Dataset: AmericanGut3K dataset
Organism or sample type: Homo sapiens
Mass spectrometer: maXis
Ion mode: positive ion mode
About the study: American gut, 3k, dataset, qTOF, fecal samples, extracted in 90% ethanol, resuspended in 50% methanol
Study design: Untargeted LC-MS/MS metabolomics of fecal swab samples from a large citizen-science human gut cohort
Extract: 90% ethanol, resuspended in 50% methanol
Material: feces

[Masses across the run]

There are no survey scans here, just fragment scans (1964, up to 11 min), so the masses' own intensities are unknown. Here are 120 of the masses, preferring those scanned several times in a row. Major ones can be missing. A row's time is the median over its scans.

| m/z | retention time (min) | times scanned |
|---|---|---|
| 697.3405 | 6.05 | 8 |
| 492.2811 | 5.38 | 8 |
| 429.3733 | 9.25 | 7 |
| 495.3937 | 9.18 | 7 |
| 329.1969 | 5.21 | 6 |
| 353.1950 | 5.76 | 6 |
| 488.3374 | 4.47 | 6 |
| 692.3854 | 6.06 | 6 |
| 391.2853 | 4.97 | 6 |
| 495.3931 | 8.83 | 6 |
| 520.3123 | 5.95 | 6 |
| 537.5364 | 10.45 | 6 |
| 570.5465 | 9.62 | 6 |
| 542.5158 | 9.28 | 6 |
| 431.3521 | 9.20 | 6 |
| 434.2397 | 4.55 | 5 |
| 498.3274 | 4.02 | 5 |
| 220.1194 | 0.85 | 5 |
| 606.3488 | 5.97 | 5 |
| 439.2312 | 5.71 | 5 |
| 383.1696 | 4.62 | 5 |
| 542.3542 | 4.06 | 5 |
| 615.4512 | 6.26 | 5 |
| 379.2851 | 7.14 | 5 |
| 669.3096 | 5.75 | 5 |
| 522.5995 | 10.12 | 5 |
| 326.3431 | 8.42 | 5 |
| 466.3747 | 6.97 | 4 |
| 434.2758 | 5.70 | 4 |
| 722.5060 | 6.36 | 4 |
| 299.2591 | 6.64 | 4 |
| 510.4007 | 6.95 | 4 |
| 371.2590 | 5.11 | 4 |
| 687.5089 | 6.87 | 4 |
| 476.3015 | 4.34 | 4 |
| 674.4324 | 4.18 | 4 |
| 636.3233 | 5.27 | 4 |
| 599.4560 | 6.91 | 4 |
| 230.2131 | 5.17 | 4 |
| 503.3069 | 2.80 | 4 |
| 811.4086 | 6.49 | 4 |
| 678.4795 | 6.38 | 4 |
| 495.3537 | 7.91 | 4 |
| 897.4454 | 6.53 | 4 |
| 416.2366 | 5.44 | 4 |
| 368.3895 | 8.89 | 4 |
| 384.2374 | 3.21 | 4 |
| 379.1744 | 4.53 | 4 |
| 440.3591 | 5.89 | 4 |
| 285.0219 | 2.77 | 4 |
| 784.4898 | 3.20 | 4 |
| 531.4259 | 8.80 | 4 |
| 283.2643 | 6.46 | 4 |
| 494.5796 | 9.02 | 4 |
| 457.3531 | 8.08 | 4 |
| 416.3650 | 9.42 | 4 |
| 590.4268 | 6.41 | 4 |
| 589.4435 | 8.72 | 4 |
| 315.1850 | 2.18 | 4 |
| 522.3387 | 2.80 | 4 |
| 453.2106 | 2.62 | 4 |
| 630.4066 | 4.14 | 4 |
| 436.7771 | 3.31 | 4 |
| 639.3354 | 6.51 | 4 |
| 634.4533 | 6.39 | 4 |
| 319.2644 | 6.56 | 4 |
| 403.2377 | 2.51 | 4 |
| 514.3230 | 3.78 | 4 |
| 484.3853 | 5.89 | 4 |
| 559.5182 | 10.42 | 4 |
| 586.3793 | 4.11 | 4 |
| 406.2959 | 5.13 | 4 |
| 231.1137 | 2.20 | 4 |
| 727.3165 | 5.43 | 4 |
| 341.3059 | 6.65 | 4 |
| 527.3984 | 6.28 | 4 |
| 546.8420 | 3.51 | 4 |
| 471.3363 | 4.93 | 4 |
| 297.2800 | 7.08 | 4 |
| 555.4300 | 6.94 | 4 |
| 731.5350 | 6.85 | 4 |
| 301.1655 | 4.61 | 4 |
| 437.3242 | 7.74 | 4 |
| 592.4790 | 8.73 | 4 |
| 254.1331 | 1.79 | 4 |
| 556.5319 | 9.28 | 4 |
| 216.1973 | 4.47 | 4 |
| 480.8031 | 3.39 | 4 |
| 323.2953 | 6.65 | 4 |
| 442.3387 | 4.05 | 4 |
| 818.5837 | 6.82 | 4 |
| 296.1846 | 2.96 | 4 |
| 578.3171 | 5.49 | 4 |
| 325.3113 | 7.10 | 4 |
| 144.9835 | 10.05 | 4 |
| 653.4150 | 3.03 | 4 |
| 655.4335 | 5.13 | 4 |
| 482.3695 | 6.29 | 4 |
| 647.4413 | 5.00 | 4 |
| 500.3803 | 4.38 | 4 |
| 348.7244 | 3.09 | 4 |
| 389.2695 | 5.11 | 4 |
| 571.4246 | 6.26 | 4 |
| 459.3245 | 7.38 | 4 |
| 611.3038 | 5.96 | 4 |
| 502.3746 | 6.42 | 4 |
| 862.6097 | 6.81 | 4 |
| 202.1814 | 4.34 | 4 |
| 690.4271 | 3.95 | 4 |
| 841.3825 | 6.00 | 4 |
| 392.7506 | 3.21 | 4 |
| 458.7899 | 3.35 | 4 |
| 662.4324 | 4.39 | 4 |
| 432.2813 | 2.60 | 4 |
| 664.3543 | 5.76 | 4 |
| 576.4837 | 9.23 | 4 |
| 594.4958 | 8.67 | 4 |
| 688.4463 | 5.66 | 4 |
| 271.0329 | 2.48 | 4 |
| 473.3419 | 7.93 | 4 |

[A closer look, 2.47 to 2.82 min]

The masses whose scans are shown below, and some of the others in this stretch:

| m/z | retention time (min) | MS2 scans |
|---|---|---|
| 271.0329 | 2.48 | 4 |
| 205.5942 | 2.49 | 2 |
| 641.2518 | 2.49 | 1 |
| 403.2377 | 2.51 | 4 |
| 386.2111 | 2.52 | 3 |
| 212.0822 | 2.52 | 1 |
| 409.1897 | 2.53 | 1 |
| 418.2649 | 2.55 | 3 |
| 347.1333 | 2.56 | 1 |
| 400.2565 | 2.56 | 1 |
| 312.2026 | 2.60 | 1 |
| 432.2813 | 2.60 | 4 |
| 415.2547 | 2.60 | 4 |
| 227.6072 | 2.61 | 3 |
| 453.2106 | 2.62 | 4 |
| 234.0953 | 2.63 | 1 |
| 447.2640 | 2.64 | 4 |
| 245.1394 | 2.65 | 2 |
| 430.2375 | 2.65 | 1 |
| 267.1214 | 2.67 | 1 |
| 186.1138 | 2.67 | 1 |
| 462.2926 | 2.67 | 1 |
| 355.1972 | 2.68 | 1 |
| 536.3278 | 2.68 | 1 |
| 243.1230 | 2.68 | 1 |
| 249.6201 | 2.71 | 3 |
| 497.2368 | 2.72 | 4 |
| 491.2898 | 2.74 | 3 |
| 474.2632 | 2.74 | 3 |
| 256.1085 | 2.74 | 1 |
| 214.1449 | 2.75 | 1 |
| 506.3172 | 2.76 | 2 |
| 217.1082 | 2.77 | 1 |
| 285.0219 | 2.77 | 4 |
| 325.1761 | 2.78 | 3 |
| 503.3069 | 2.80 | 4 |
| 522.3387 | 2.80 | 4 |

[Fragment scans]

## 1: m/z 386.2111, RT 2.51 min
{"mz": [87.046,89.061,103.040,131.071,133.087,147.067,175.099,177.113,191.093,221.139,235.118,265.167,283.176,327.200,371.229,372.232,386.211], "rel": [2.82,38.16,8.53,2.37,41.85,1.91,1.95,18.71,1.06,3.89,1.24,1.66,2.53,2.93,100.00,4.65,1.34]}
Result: Reads as magnesium adduct ion (MgC13H34N2O9+).

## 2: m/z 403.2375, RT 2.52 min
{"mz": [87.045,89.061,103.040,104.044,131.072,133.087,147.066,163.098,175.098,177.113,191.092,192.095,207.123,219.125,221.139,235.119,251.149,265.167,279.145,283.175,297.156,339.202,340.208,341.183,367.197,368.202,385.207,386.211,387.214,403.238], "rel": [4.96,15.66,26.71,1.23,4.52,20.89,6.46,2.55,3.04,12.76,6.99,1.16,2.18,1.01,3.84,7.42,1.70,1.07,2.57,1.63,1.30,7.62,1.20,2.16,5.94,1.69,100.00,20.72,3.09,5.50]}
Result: Reads as magnesium adduct ion (MgC14H36N4O6Na+).

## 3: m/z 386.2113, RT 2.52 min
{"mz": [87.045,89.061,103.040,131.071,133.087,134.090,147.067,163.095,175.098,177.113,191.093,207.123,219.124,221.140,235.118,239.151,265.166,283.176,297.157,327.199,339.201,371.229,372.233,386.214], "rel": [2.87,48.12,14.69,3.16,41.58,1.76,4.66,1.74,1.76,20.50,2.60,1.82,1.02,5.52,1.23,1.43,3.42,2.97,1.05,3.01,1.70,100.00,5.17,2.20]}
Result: Reads as magnesium adduct ion (MgC13H34N2O9+). A better scan would help confirm this.

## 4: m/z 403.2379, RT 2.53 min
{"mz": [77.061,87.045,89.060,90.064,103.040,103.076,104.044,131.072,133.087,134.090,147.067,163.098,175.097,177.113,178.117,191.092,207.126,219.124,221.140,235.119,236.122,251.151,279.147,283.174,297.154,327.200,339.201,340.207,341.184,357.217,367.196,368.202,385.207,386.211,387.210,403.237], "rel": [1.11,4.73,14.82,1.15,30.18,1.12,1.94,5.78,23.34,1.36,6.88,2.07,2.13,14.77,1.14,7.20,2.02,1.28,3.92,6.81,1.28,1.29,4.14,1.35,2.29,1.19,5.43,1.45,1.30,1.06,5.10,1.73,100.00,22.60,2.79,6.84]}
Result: Reads as magnesium adduct ion (MgC14H36N4O6Na+).

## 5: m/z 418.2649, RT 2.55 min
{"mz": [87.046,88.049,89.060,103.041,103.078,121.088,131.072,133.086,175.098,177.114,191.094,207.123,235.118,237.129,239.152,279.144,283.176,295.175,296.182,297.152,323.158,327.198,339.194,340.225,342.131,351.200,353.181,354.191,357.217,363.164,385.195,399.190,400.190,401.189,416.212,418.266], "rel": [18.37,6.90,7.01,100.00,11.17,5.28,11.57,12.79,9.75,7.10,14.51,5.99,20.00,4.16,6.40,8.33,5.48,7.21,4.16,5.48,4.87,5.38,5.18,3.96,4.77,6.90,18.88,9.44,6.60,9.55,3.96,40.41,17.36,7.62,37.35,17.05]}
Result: Low-mass fragments fit 89.060 C4H9O2+.

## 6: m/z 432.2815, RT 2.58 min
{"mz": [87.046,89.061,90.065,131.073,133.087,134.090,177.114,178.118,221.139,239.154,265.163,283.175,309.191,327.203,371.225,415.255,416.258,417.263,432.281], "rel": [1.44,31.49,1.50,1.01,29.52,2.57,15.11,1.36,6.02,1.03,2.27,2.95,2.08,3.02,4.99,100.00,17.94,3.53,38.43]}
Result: [M+NH4]+ of C18H38O10; best candidate, uncertain: Nonaethylene glycol, OCCOCCOCCOCCOCCOCCOCCOCCOCCO. Another ion of the same compound would help confirm this.
Peaks:
221.139 = C10H21O5+
371.225 = C16H35O9+ (C2H7NO lost)
415.255 = C18H39O10+ (NH3 lost)
432.281 = C18H42NO10+ (precursor)

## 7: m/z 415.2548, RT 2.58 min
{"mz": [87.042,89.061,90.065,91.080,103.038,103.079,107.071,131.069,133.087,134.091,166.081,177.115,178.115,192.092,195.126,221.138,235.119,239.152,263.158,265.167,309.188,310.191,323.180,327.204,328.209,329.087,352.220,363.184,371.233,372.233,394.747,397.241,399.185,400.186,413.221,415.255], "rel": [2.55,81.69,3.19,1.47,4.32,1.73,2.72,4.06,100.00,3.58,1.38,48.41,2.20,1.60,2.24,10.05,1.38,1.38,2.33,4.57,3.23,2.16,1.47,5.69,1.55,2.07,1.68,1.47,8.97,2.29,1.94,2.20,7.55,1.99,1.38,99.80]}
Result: Comes out with scan 6, and the two masses fit one molecule, C18H38O10, as [M+NH4]+ there and [M+H]+ here. That would make the ion C18H39O10+.

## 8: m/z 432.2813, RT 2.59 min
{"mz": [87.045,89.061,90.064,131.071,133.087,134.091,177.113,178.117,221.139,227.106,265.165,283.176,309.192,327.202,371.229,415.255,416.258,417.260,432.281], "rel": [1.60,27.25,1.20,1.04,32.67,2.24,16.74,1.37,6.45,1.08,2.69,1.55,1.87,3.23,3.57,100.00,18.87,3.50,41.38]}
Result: [M+NH4]+ of C18H38O10; best candidate, uncertain: Nonaethylene glycol, OCCOCCOCCOCCOCCOCCOCCOCCOCCO. Another ion of the same compound would help confirm this.
Peaks:
415.255 = C18H39O10+ (NH3 lost)
432.281 = C18H42NO10+ (precursor)

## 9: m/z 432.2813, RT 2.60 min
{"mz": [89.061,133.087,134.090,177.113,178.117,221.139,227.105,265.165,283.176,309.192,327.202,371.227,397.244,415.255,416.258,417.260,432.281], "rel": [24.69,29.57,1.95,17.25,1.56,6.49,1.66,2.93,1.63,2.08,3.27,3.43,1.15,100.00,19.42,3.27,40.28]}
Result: Likely Nonaethylene glycol, OCCOCCOCCOCCOCCOCCOCCOCCOCCO (C18H38O10, [M+NH4]+).
Peaks:
415.255 = C18H39O10+ (NH3 lost)
432.281 = C18H42NO10+ (precursor)
Ranked candidates for C18H38O10 [M+NH4]+:
Nonaethylene glycol, OCCOCCOCCOCCOCCOCCOCCOCCOCCO, p=87%
something else, p=13%

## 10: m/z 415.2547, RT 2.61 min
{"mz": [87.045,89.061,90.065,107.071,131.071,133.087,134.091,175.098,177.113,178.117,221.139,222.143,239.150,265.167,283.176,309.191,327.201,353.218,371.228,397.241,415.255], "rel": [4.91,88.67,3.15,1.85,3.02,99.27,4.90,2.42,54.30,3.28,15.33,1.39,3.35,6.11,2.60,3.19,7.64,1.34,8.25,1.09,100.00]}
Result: Appears at about the same time as scan 9, and together they fit one molecule, C18H38O10, as [M+NH4]+ there and [M+H]+ here. So this ion is probably C18H39O10+.

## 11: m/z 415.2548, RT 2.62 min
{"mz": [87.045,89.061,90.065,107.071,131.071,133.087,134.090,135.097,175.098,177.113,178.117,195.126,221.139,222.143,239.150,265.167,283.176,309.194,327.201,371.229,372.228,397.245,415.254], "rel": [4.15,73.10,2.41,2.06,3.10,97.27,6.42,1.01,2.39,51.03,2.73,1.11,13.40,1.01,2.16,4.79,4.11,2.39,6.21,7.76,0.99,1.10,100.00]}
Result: Elutes with scan 9, and the two masses fit one molecule, C18H38O10, as [M+NH4]+ there and [M+H]+ here. That would make the ion C18H39O10+.

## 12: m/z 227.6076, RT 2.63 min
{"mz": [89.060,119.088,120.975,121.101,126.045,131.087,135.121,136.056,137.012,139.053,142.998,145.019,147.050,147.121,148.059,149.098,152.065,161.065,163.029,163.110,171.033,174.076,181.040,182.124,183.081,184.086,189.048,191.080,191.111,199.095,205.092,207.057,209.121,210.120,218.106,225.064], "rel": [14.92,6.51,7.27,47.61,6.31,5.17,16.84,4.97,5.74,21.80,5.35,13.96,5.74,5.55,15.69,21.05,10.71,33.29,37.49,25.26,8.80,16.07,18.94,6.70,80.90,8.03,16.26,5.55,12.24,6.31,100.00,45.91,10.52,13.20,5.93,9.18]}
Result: Unknown.

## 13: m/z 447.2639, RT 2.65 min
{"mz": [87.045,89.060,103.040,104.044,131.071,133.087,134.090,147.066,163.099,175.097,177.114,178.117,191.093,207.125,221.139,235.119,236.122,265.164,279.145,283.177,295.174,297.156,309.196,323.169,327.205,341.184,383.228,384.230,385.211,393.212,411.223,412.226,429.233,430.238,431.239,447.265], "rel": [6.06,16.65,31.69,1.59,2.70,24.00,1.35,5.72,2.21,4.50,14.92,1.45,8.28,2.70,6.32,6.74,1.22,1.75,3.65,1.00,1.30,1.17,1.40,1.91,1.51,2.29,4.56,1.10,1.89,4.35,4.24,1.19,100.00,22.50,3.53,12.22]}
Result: Low-mass fragments fit 89.060 C4H9O2+, 87.045 C4H7O2+. Possible markers: 89.060 (polyethylene glycol unit).

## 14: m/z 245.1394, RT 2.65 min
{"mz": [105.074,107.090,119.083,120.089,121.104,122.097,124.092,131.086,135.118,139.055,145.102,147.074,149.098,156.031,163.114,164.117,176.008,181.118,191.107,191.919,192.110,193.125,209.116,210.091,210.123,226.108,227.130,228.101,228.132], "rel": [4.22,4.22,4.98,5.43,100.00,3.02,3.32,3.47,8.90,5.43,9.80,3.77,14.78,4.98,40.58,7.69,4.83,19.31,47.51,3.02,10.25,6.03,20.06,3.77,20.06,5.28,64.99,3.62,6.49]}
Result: Best ion formula, uncertain: C12H21O5+. A better scan would help confirm this. Much of the strong signal is not assigned to this ion.

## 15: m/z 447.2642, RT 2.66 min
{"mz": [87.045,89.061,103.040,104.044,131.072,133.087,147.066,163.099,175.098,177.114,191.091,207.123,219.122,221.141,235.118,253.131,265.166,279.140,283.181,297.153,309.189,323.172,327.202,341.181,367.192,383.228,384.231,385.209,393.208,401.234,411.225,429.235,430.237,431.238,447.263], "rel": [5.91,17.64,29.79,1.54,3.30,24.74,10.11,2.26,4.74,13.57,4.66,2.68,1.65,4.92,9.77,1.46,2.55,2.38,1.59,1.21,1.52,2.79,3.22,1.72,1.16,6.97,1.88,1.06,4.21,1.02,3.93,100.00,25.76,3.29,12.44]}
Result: Low-mass fragments fit 87.045 C4H7O2+.

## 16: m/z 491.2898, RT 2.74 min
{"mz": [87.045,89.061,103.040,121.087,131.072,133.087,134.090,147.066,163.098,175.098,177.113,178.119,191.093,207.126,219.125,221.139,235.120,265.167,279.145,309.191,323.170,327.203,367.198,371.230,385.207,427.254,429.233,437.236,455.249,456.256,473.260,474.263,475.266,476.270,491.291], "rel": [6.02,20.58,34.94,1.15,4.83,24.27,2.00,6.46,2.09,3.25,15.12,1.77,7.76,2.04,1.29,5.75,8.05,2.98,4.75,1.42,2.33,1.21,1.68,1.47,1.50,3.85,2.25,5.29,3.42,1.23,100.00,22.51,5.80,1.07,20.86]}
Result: Best ion formula, uncertain: C28H44O5P+. This spectrum alone may not be enough to confirm it.

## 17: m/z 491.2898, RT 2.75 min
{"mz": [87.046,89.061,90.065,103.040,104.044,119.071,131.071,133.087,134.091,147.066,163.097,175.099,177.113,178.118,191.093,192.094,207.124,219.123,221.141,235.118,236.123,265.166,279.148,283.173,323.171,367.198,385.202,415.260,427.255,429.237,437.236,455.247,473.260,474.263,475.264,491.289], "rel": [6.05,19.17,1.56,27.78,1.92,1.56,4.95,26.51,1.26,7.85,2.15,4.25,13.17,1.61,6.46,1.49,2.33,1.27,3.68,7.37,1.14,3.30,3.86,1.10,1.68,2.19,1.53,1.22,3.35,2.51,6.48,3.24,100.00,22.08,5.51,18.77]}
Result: Best ion formula, uncertain: C28H44O5P+. This spectrum alone may not be enough to confirm it.

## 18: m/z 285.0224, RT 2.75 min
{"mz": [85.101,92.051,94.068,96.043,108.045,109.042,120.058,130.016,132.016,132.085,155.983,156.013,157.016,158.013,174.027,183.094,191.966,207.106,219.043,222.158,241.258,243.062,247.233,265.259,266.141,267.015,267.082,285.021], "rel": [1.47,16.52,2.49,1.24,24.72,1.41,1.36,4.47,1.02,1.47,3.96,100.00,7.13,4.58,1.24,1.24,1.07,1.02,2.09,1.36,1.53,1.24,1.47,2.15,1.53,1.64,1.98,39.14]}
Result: The ion is C10H10ClN4O2S+. A better scan would help confirm this.

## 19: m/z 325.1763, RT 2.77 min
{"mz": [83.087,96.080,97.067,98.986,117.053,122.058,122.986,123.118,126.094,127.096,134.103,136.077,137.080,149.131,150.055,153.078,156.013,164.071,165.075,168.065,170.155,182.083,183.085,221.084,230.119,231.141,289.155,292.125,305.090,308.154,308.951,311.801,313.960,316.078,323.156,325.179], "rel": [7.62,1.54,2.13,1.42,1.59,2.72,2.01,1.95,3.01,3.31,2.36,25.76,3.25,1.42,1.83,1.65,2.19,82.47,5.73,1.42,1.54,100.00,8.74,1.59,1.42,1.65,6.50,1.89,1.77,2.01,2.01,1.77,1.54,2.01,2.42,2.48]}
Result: Best ion formula, uncertain: C16H25N2O5+. This spectrum alone may not be enough to confirm it.

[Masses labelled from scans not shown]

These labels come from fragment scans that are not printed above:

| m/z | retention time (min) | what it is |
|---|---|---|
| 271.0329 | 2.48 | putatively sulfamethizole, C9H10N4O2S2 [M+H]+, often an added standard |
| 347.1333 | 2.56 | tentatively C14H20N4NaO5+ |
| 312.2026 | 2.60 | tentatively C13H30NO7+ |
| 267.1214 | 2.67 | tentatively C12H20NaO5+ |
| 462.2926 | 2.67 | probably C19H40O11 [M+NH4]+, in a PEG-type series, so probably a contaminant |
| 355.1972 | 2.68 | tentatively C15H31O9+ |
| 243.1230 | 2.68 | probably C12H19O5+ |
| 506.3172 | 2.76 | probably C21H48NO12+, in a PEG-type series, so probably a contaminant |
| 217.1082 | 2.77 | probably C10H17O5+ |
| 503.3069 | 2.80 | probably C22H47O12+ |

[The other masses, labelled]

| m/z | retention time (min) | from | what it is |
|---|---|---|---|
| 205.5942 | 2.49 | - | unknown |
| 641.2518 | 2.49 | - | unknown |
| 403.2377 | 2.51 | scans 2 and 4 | probably a magnesium adduct ion, in a PEG-type series, so probably a contaminant |
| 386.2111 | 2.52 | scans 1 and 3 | probably a magnesium adduct ion, in a PEG-type series, so probably a contaminant |
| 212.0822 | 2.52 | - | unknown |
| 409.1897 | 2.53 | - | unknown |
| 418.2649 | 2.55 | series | likely an ethoxylated polymer, in a series with steps of C2H4O |
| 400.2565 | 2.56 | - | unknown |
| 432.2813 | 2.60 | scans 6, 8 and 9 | likely Nonaethylene glycol, C18H38O10 [M+NH4]+, usually a lab contaminant |
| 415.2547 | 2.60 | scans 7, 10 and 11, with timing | probably [M+H]+ of the molecule that gives 432.2813 (likely Nonaethylene glycol), usually a lab contaminant |
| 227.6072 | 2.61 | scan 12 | unknown |
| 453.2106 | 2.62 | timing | probably [M+K]+ of the molecule that gives 432.2813 (likely Nonaethylene glycol), usually a lab contaminant |
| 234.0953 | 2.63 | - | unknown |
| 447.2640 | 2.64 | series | likely an ethoxylated polymer, in a series with steps of C2H4O |
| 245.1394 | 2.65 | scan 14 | tentatively C12H21O5+ (the spectrum may be mixed) |
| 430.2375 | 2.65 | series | likely an ethoxylated polymer, in a series with steps of C2H4O |
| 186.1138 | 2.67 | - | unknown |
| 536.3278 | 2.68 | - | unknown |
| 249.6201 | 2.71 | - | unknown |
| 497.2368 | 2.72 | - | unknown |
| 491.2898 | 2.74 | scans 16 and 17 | tentatively C28H44O5P+, in a PEG-type series, so probably a contaminant |
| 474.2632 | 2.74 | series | likely an ethoxylated polymer, in a series with steps of C2H4O |
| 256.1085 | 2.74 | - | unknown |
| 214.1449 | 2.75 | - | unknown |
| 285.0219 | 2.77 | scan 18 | probably C10H10ClN4O2S+ |
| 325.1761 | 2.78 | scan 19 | tentatively C16H25N2O5+ |
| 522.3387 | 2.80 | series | likely an ethoxylated polymer, in a series with steps of C2H4O |

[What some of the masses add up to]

- At 2.60 min, 3 masses probably come from one molecule, likely Nonaethylene glycol (C18H38O10), usually a lab contaminant: 432.2813 [M+NH4]+, 415.2547 [M+H]+ and 453.2106 [M+K]+.